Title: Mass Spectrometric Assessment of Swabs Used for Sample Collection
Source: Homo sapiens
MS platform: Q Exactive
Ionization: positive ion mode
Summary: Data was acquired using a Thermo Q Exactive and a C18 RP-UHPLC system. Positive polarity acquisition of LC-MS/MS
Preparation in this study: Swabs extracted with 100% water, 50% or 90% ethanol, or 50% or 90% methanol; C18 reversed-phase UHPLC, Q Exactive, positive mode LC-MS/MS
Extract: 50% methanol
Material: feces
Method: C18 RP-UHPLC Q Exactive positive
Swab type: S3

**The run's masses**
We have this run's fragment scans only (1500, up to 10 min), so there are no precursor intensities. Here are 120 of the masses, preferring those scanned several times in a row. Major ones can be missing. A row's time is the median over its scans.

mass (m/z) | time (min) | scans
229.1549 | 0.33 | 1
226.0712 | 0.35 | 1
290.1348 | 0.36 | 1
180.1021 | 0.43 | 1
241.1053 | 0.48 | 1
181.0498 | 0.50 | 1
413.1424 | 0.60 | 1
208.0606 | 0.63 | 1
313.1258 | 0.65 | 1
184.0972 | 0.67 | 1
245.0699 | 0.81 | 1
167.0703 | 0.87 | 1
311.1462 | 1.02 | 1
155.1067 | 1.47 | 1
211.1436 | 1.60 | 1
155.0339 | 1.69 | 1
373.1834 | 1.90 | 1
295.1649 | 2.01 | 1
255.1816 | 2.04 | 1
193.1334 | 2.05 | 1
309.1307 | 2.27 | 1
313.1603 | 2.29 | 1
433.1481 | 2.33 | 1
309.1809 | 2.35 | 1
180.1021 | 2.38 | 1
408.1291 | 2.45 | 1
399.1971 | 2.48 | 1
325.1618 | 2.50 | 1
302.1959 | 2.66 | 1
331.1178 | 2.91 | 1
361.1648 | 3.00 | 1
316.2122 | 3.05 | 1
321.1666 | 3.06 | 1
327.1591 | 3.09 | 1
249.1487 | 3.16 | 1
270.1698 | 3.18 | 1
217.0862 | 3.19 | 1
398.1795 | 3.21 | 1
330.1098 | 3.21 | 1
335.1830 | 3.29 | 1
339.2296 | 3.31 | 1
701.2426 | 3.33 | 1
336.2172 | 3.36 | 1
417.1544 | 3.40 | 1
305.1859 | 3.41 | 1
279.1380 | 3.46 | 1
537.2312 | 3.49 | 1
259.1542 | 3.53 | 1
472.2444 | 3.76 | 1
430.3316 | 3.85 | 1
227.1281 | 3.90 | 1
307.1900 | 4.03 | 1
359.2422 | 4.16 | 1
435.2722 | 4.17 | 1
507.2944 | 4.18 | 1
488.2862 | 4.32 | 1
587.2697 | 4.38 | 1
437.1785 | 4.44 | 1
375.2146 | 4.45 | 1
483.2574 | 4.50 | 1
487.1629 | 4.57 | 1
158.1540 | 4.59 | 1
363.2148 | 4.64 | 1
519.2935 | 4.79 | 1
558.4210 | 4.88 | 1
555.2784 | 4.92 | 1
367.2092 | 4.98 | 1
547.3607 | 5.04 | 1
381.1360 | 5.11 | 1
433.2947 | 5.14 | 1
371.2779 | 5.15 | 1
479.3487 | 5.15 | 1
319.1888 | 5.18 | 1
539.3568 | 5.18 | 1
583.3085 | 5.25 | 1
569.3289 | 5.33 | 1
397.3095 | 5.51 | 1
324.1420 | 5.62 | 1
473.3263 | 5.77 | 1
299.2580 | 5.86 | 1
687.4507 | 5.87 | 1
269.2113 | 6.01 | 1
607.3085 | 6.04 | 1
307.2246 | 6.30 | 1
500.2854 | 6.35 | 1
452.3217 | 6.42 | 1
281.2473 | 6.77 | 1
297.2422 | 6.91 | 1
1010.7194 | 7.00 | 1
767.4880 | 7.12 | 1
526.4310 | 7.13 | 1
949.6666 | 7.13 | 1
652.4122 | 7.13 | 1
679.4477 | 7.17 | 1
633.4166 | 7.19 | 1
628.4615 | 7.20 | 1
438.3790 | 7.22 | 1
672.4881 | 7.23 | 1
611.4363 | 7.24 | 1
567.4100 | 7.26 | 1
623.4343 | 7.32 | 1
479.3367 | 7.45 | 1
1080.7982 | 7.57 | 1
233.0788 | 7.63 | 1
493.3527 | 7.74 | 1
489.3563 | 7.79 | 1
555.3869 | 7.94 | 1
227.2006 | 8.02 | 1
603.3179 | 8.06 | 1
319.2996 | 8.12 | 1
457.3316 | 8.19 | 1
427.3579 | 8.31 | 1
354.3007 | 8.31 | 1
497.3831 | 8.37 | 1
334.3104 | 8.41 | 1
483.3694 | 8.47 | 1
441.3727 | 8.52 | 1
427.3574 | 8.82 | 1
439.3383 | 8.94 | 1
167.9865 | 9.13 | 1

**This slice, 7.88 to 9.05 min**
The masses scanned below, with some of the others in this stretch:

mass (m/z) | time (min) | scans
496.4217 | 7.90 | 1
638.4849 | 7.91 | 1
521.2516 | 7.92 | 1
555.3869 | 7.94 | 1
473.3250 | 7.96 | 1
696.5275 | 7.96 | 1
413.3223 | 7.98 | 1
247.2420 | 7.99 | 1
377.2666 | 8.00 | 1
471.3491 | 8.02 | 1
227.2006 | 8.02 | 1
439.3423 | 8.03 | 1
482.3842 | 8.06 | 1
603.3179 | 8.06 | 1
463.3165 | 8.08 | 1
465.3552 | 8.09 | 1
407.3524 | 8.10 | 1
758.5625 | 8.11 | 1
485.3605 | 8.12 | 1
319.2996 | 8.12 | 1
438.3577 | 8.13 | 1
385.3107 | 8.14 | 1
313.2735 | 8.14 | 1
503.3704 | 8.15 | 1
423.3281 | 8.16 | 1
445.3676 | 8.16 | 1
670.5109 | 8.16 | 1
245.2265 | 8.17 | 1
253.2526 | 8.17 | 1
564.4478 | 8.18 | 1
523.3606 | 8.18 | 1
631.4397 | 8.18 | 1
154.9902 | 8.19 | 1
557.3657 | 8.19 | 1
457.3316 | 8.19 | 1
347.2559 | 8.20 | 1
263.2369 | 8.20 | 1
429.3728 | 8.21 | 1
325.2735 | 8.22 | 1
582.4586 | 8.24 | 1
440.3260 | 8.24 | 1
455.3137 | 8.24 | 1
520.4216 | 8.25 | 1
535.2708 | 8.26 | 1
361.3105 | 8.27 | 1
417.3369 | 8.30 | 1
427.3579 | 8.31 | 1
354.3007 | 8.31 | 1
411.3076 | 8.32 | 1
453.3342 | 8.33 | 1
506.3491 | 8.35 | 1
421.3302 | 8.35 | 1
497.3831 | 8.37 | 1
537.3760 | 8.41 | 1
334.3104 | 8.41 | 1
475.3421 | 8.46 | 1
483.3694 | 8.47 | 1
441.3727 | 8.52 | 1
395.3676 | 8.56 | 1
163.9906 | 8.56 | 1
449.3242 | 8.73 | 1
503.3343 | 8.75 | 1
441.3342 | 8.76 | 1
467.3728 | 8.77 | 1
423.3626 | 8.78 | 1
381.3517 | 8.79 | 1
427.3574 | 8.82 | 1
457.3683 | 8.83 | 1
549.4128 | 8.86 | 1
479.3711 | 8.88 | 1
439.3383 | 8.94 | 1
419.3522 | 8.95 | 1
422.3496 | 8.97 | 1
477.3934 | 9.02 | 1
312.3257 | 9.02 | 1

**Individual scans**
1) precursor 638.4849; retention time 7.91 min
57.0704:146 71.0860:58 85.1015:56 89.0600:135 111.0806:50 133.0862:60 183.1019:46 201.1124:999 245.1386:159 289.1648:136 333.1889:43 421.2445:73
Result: Tentative composition C33H68NO10+. (p = 0.54).
Peak assignments: 57.0704 = C4H9+; 71.0860 = C5H11+; 85.1015 = C6H13+; 89.0600 = C4H9O2+; 111.0806 = C7H11O+; 133.0862 = C6H13O3+; 183.1019 = C10H15O3+; 201.1124 = C10H17O4+; 245.1386 = C12H21O5+; 289.1648 = C14H25O6+

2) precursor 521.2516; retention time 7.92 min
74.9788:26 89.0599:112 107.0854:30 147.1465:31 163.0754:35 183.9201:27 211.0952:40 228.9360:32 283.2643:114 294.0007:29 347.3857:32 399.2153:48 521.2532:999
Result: Tentative formulas, best first: C29H38NaO7+, score 0.09. Small ions: 107.0854 C8H11+, 89.0599 C4H9O2+.

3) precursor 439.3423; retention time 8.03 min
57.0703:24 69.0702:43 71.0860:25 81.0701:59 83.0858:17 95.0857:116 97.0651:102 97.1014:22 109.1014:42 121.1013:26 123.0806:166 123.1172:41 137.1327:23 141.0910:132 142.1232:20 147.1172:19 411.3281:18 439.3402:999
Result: C26H47O5+ fits the precursor's mass; [M+H]+ of C26H46O5. Structure not assigned.
Peak assignments: 57.0703 = C4H9+; 69.0702 = C5H9+; 71.0860 = C5H11+; 81.0701 = C6H9+; 83.0858 = C6H11+; 95.0857 = C7H11+; 97.0651 = C6H9O+; 97.1014 = C7H13+; 109.1014 = C8H13+; 121.1013 = C9H13+; 123.0806 = C8H11O+; 123.1172 = C9H15+; 137.1327 = C10H17+; 141.0910 = C8H13O2+; 147.1172 = C11H15+; 439.3402 = C26H47O5+ precursor

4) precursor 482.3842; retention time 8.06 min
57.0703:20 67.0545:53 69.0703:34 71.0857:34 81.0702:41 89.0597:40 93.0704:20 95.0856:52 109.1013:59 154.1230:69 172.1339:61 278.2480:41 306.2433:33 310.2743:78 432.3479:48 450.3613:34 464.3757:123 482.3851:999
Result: Composition C28H52NO5+; not identified further. (p = 0.98).
Peak assignments: 57.0703 = C4H9+; 67.0545 = C5H7+; 69.0703 = C5H9+; 71.0857 = C5H11+; 81.0702 = C6H9+; 93.0704 = C7H9+; 95.0856 = C7H11+; 109.1013 = C8H13+; 154.1230 = C9H16NO+; 172.1339 = C9H18NO2+; 278.2480 = C18H32NO+; 306.2433 = C19H32NO2+; 310.2743 = C19H36NO2+; 432.3479 = C27H46NO3+; 464.3757 = C28H50NO4+; 482.3851 = C28H52NO5+ precursor

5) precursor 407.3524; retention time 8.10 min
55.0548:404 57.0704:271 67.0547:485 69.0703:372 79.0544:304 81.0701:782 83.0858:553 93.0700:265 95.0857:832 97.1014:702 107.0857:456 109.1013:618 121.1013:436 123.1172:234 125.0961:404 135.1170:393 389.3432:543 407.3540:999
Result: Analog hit: MG 18:1 | [M+H-H2O]+ | delta +68.0626 | +C5H8. 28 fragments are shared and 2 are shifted. That gives C26H47O3+. The scaffold is a hypothesis.
Peak assignments: 55.0548 = C4H7+; 57.0704 = C4H9+; 67.0547 = C5H7+; 69.0703 = C5H9+; 79.0544 = C6H7+; 81.0701 = C6H9+; 83.0858 = C6H11+; 93.0700 = C7H9+; 95.0857 = C7H11+; 97.1014 = C7H13+; 107.0857 = C8H11+; 109.1013 = C8H13+; 121.1013 = C9H13+; 123.1172 = C9H15+; 125.0961 = C8H13O+; 135.1170 = C10H15+; 389.3432 = C26H45O2+; 407.3540 = C26H47O3+ precursor

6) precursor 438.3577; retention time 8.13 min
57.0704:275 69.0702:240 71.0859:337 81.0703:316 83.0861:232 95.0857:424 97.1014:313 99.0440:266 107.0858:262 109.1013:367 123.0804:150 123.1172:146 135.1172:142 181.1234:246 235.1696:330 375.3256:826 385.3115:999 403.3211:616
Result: Composition C26H48NO4+; not identified further. (p = 0.98).
Peak assignments: 57.0704 = C4H9+; 69.0702 = C5H9+; 71.0859 = C5H11+; 81.0703 = C6H9+; 83.0861 = C6H11+; 95.0857 = C7H11+; 97.1014 = C7H13+; 99.0440 = C5H7O2+; 107.0858 = C8H11+; 109.1013 = C8H13+; 123.0804 = C8H11O+; 123.1172 = C9H15+; 135.1172 = C10H15+; 181.1234 = C11H17O2+; 235.1696 = C15H23O2+; 375.3256 = C25H43O2+; 385.3115 = C26H41O2+; 403.3211 = C26H43O3+

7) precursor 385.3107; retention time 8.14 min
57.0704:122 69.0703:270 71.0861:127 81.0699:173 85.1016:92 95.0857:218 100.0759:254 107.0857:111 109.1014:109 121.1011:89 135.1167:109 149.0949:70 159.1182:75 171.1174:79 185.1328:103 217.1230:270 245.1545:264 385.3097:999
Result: Tentative composition C26H41O2+. Possibly formed in the source. (p = 0.87).
Peak assignments: 57.0704 = C4H9+; 69.0703 = C5H9+; 71.0861 = C5H11+; 81.0699 = C6H9+; 85.1016 = C6H13+; 95.0857 = C7H11+; 107.0857 = C8H11+; 109.1014 = C8H13+; 121.1011 = C9H13+; 135.1167 = C10H15+; 171.1174 = C13H15+; 185.1328 = C14H17+; 217.1230 = C14H17O2+; 245.1545 = C16H21O2+; 385.3097 = C26H41O2+ precursor

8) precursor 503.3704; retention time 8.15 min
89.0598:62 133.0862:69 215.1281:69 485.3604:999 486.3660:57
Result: Tentative formulas, best first: C26H51N2O7+, score 0.35; C29H52NaO5+, score 0.24. Neutral losses: H2O to 485.3604. Small ions: 133.0862 C6H13O3+, 89.0598 C4H9O2+.

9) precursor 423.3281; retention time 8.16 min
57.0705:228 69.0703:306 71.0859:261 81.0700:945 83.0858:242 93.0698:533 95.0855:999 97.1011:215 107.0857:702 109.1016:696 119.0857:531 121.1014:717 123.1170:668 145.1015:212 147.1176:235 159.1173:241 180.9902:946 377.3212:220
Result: Small ions: 159.1173 C12H15+, 147.1176 C11H15+, 145.1015 C11H13+, 123.1170 C9H15+, 121.1014 C9H13+, 119.0857 C9H11+, 109.1016 C8H13+, 107.0857 C8H11+, 97.1011 C7H13+, 95.0855 C7H11+, 93.0698 C7H9+, 83.0858 C6H11+, 81.0700 C6H9+, 71.0859 C5H11+, 69.0703 C5H9+, 57.0705 C4H9+.

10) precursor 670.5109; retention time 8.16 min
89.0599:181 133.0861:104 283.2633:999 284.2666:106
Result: [M+NH4]+ of C34H68O11; probably CCCCCCCCCCCCCCCC(=O)OCCOCCOCCOCCOCCOCCOCCOCCOCCO or a near isomer. (p = 0.74). Likely class: Fatty Acyls.
Peak assignments: 89.0599 = C4H9O2+; 133.0861 = C6H13O3+; 283.2633 = C18H35O2+

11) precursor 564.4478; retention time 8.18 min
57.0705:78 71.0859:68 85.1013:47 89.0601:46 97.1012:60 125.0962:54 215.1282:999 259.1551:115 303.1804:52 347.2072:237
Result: Likely formula C30H58O8 ([M+NH4]+, ion C30H62NO8+). (p = 0.79).
Peak assignments: 57.0705 = C4H9+; 71.0859 = C5H11+; 85.1013 = C6H13+; 97.1012 = C7H13+; 125.0962 = C8H13O+; 215.1282 = C11H19O4+; 259.1551 = C13H23O5+; 303.1804 = C15H27O6+

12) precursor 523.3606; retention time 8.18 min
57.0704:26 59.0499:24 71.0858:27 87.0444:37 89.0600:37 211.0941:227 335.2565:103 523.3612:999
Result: Tentative composition C28H52NaO7+. (p = 0.68).
Peak assignments: 57.0704 = C4H9+; 59.0499 = C3H7O+; 71.0858 = C5H11+; 87.0444 = C4H7O2+; 211.0941 = C9H16NaO4+; 335.2565 = C19H36NaO3+; 523.3612 = C28H52NaO7+ precursor

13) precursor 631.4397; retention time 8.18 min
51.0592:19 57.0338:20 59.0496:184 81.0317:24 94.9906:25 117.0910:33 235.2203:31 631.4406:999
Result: Tentatively CCCCCCCCCCCCCCCC(=O)OCCOCCOCCOCCOCCOCCOCCOCCO or a related isomer (C32H64O10, [M+Na]+). This ion alone may not settle the call. (p = 0.68).
Peak assignments: 57.0338 = C3H5O+; 59.0496 = C3H7O+; 81.0317 = C3H6NaO+; 117.0910 = C6H13O2+; 631.4406 = C32H64NaO10+ precursor

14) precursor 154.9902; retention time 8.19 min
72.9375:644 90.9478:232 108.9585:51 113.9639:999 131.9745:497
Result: Reads as inorganic or metal-containing ion. (p = 0.80)

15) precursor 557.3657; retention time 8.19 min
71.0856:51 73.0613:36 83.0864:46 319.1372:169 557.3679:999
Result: Tentatively CCCCCCCCCCCCCCCC(=O)OCCOCCOCCOCCOCCOCC(=O)O or a related isomer (C28H54O9, [M+Na]+). This scan alone may not settle the call. (p = 0.68).
Peak assignments: 71.0856 = C5H11+; 83.0864 = C6H11+; 319.1372 = C12H24NaO8+; 557.3679 = C28H54NaO9+ precursor

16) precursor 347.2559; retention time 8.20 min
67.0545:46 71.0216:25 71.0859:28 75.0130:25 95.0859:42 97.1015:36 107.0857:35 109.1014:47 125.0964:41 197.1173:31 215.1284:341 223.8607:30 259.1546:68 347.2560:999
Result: Tentative composition C20H36NaO3+. This ion alone may not settle the call.

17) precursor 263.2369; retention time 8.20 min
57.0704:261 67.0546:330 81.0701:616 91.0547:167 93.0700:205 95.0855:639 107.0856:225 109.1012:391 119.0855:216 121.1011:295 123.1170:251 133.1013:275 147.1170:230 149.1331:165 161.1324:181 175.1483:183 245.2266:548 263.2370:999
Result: Composition C18H31O+; not identified further. (p = 1.00). Likely class: Fatty Acyls.
Peak assignments: 57.0704 = C4H9+; 67.0546 = C5H7+; 81.0701 = C6H9+; 91.0547 = C7H7+; 93.0700 = C7H9+; 95.0855 = C7H11+; 107.0856 = C8H11+; 109.1012 = C8H13+; 119.0855 = C9H11+; 121.1011 = C9H13+; 123.1170 = C9H15+; 133.1013 = C10H13+; 147.1170 = C11H15+; 149.1331 = C11H17+; 161.1324 = C12H17+; 175.1483 = C13H19+; 245.2266 = C18H29+; 263.2370 = C18H31O+ precursor

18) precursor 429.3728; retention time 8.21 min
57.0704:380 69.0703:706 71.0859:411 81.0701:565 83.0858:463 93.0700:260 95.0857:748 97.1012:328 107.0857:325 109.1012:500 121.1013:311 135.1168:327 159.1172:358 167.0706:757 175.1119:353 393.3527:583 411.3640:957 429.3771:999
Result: Neutral losses: H2O to 411.3640, 2 H2O to 393.3527. Small ions: 159.1172 C12H15+, 135.1168 C10H15+, 121.1013 C9H13+, 109.1012 C8H13+, 107.0857 C8H11+, 97.1012 C7H13+, 95.0857 C7H11+, 93.0700 C7H9+, 83.0858 C6H11+, 81.0701 C6H9+, 71.0859 C5H11+, 69.0703 C5H9+, 57.0704 C4H9+.

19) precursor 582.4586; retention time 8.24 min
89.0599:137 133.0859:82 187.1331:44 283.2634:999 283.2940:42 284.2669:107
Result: [M+NH4]+ of C30H60O9; probably CCCCCCCCCCCCCCCC(=O)OCCOCCOCCOCCOCCOCCOCCO or a near isomer. (p = 0.73). Likely class: Fatty Acyls.
Peak assignments: 89.0599 = C4H9O2+; 133.0859 = C6H13O3+; 187.1331 = C10H19O3+; 283.2634 = C18H35O2+

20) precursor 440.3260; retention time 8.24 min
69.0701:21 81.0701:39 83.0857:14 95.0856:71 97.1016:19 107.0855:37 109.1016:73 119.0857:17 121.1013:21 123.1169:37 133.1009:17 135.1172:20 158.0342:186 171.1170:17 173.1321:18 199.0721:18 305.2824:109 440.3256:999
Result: Small ions: 173.1321 C13H17+, 171.1170 C13H15+, 135.1172 C10H15+, 133.1009 C10H13+, 123.1169 C9H15+, 121.1013 C9H13+, 119.0857 C9H11+, 109.1016 C8H13+, 107.0855 C8H11+, 97.1016 C7H13+, 95.0856 C7H11+, 83.0857 C6H11+, 81.0701 C6H9+, 69.0701 C5H9+.

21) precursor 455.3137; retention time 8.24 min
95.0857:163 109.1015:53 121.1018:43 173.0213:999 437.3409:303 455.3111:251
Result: Small ions: 109.1015 C8H13+, 95.0857 C7H11+.

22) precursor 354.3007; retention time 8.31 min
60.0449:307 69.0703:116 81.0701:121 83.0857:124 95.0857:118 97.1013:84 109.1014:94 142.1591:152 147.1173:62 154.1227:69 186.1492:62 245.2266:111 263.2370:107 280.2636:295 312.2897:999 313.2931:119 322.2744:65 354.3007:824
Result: Composition C21H40NO3+; not identified further. (p = 0.98).
Peak assignments: 60.0449 = C2H6NO+; 69.0703 = C5H9+; 81.0701 = C6H9+; 83.0857 = C6H11+; 95.0857 = C7H11+; 97.1013 = C7H13+; 109.1014 = C8H13+; 142.1591 = C9H20N+; 147.1173 = C11H15+; 154.1227 = C9H16NO+; 186.1492 = C10H20NO2+; 245.2266 = C18H29+; 263.2370 = C18H31O+; 280.2636 = C18H34NO+; 312.2897 = C19H38NO2+; 322.2744 = C20H36NO2+; 354.3007 = C21H40NO3+ precursor

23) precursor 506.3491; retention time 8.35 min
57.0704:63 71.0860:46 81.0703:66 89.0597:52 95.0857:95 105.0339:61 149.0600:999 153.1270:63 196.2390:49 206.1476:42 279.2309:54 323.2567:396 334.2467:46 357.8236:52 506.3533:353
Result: Small ions: 95.0857 C7H11+, 89.0597 C4H9O2+, 81.0703 C6H9+, 57.0704 C4H9+.

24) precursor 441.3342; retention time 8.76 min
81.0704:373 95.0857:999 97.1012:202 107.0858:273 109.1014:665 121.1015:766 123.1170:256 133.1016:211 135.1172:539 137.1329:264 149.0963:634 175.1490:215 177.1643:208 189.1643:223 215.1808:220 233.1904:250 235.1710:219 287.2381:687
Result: Tentative composition C27H46NaO3+. (p = 0.53).
Peak assignments: 81.0704 = C6H9+; 95.0857 = C7H11+; 97.1012 = C7H13+; 107.0858 = C8H11+; 109.1014 = C8H13+; 121.1015 = C9H13+; 123.1170 = C9H15+; 133.1016 = C10H13+; 135.1172 = C10H15+; 137.1329 = C10H17+; 149.0963 = C10H13O+; 175.1490 = C13H19+; 177.1643 = C13H21+; 189.1643 = C14H21+; 233.1904 = C16H25O+; 287.2381 = C20H31O+

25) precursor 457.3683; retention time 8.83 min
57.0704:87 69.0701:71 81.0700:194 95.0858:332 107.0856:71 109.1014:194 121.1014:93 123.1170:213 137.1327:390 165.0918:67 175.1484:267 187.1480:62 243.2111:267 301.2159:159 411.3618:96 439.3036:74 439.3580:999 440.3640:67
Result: Composition C30H49O3+; not identified further. (p = 1.00).
Peak assignments: 57.0704 = C4H9+; 69.0701 = C5H9+; 81.0700 = C6H9+; 95.0858 = C7H11+; 107.0856 = C8H11+; 109.1014 = C8H13+; 121.1014 = C9H13+; 123.1170 = C9H15+; 137.1327 = C10H17+; 165.0918 = C10H13O2+; 175.1484 = C13H19+; 187.1480 = C14H19+; 243.2111 = C18H27+; 301.2159 = C20H29O2+; 411.3618 = C29H47O+; 439.3580 = C30H47O2+

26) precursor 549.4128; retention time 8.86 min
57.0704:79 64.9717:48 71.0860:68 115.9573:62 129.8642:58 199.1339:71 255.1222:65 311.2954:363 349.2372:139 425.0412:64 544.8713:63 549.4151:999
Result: Tentative formulas, best first: C33H57O6+, score 0.20. Small ions: 71.0860 C5H11+, 57.0704 C4H9+.

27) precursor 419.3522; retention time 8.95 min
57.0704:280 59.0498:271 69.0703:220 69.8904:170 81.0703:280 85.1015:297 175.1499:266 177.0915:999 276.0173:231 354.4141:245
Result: Tentative composition C27H47O3+. (p = 0.84).
Candidates for C27H46O3 [M+H]+, with the chance of each: CC1=CC(=O)C=C(CCC(C)(O)CCCC(C)CCCC(C)CCCC(C)C)C1=O, p=0.20; CC(C)CCCC(C)C1CCC2C3C=CC4(OO)CC(O)CCC4(C)C3CCC12C, p=0.03; 1-(3,5-dihydroxyphenyl)henicosan-2-one, CCCCCCCCCCCCCCCCCCCC(=O)Cc1cc(O)cc(O)c1, p=0.03; none of these, p=0.74
Peak assignments: 57.0704 = C4H9+; 59.0498 = C3H7O+; 69.0703 = C5H9+; 81.0703 = C6H9+; 85.1015 = C6H13+; 177.0915 = C11H13O2+

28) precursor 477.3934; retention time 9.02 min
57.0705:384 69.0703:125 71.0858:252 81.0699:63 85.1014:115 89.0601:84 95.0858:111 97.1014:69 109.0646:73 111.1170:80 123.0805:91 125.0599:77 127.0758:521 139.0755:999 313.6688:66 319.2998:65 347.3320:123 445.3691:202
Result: Composition C30H53O4+; not identified further. (p = 0.98).
Peak assignments: 57.0705 = C4H9+; 69.0703 = C5H9+; 71.0858 = C5H11+; 81.0699 = C6H9+; 85.1014 = C6H13+; 95.0858 = C7H11+; 97.1014 = C7H13+; 109.0646 = C7H9O+; 111.1170 = C8H15+; 123.0805 = C8H11O+; 125.0599 = C7H9O2+; 127.0758 = C7H11O2+; 139.0755 = C8H11O2+; 319.2998 = C22H39O+; 347.3320 = C24H43O+; 445.3691 = C29H49O3+

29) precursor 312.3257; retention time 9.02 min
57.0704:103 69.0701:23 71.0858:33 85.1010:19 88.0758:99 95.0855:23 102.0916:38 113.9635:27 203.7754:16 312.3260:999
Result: Likely formula C20H41NO ([M+H]+, ion C20H42NO+). (p = 0.88).
Candidates for C20H41NO [M+H]+, with the chance of each: 4-hexadecylmorpholine, CCCCCCCCCCCCCCCCN1CCOCC1, p=0.11; none of these, p=0.89
Peak assignments: 57.0704 = C4H9+; 69.0701 = C5H9+; 71.0858 = C5H11+; 85.1010 = C6H13+; 88.0758 = C4H10NO+; 95.0855 = C7H11+; 102.0916 = C5H12NO+; 312.3260 = C20H42NO+ precursor

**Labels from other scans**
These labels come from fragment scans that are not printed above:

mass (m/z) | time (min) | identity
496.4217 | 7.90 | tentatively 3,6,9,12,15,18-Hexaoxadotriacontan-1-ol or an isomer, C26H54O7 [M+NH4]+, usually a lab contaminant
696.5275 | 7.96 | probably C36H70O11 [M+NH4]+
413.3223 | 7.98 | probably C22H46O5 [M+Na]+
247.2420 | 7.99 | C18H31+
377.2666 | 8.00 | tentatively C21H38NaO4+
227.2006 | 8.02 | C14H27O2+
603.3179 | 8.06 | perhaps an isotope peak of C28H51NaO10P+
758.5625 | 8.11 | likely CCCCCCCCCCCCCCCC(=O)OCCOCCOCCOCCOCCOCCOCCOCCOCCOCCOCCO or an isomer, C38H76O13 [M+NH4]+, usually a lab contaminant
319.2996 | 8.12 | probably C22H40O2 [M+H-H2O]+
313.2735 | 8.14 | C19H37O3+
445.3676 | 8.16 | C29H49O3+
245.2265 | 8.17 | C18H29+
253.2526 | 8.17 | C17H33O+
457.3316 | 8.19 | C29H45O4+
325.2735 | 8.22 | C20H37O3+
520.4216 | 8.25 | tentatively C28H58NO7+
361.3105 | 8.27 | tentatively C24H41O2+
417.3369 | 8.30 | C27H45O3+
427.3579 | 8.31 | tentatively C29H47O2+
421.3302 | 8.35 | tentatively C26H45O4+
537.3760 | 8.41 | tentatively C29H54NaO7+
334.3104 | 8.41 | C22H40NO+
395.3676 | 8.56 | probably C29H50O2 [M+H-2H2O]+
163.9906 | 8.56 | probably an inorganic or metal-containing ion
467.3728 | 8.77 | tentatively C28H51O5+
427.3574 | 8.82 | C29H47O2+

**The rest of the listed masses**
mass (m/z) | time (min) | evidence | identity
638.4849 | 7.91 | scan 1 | tentatively C33H68NO10+
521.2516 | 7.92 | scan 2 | unlabelled
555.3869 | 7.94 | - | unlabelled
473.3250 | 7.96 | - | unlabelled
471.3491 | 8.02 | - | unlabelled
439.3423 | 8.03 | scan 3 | probably C26H46O5 [M+H]+
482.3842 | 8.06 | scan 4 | C28H52NO5+
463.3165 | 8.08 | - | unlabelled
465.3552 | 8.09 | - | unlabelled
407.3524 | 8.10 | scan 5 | C26H47O3+
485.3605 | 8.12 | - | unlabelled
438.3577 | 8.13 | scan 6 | C26H48NO4+
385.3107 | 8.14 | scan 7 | tentatively C26H41O2+
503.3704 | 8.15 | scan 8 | unlabelled
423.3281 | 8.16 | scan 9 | unlabelled
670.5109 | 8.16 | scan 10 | likely CCCCCCCCCCCCCCCC(=O)OCCOCCOCCOCCOCCOCCOCCOCCOCCO or an isomer, C34H68O11 [M+NH4]+, usually a lab contaminant
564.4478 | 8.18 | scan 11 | probably C30H58O8 [M+NH4]+
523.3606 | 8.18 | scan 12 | tentatively C28H52NaO7+
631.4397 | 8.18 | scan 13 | tentatively CCCCCCCCCCCCCCCC(=O)OCCOCCOCCOCCOCCOCCOCCOCCO or an isomer, C32H64O10 [M+Na]+, usually a lab contaminant
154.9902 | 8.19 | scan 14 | probably an inorganic or metal-containing ion
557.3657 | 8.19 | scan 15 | tentatively CCCCCCCCCCCCCCCC(=O)OCCOCCOCCOCCOCCOCC(=O)O or an isomer, C28H54O9 [M+Na]+, usually a lab contaminant
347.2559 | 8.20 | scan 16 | tentatively C20H36NaO3+
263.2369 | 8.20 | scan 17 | C18H31O+
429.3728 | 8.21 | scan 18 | unlabelled
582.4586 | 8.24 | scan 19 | likely CCCCCCCCCCCCCCCC(=O)OCCOCCOCCOCCOCCOCCOCCO or an isomer, C30H60O9 [M+NH4]+, usually a lab contaminant
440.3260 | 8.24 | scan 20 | unlabelled
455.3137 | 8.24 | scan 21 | unlabelled
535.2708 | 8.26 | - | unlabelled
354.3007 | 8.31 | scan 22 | C21H40NO3+
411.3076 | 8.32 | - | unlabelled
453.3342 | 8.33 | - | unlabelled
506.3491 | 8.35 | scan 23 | unlabelled
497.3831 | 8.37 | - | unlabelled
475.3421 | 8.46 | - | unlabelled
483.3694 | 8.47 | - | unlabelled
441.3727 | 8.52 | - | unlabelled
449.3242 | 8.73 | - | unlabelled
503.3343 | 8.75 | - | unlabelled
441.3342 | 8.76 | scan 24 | tentatively C27H46NaO3+
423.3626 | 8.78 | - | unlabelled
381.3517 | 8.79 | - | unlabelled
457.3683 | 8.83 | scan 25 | C30H49O3+
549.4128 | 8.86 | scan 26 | unlabelled
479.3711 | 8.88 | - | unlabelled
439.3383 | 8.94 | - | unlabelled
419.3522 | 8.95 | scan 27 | tentatively C27H47O3+
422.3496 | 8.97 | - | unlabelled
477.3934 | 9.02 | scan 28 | C30H53O4+
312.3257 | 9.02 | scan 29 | probably C20H41NO [M+H]+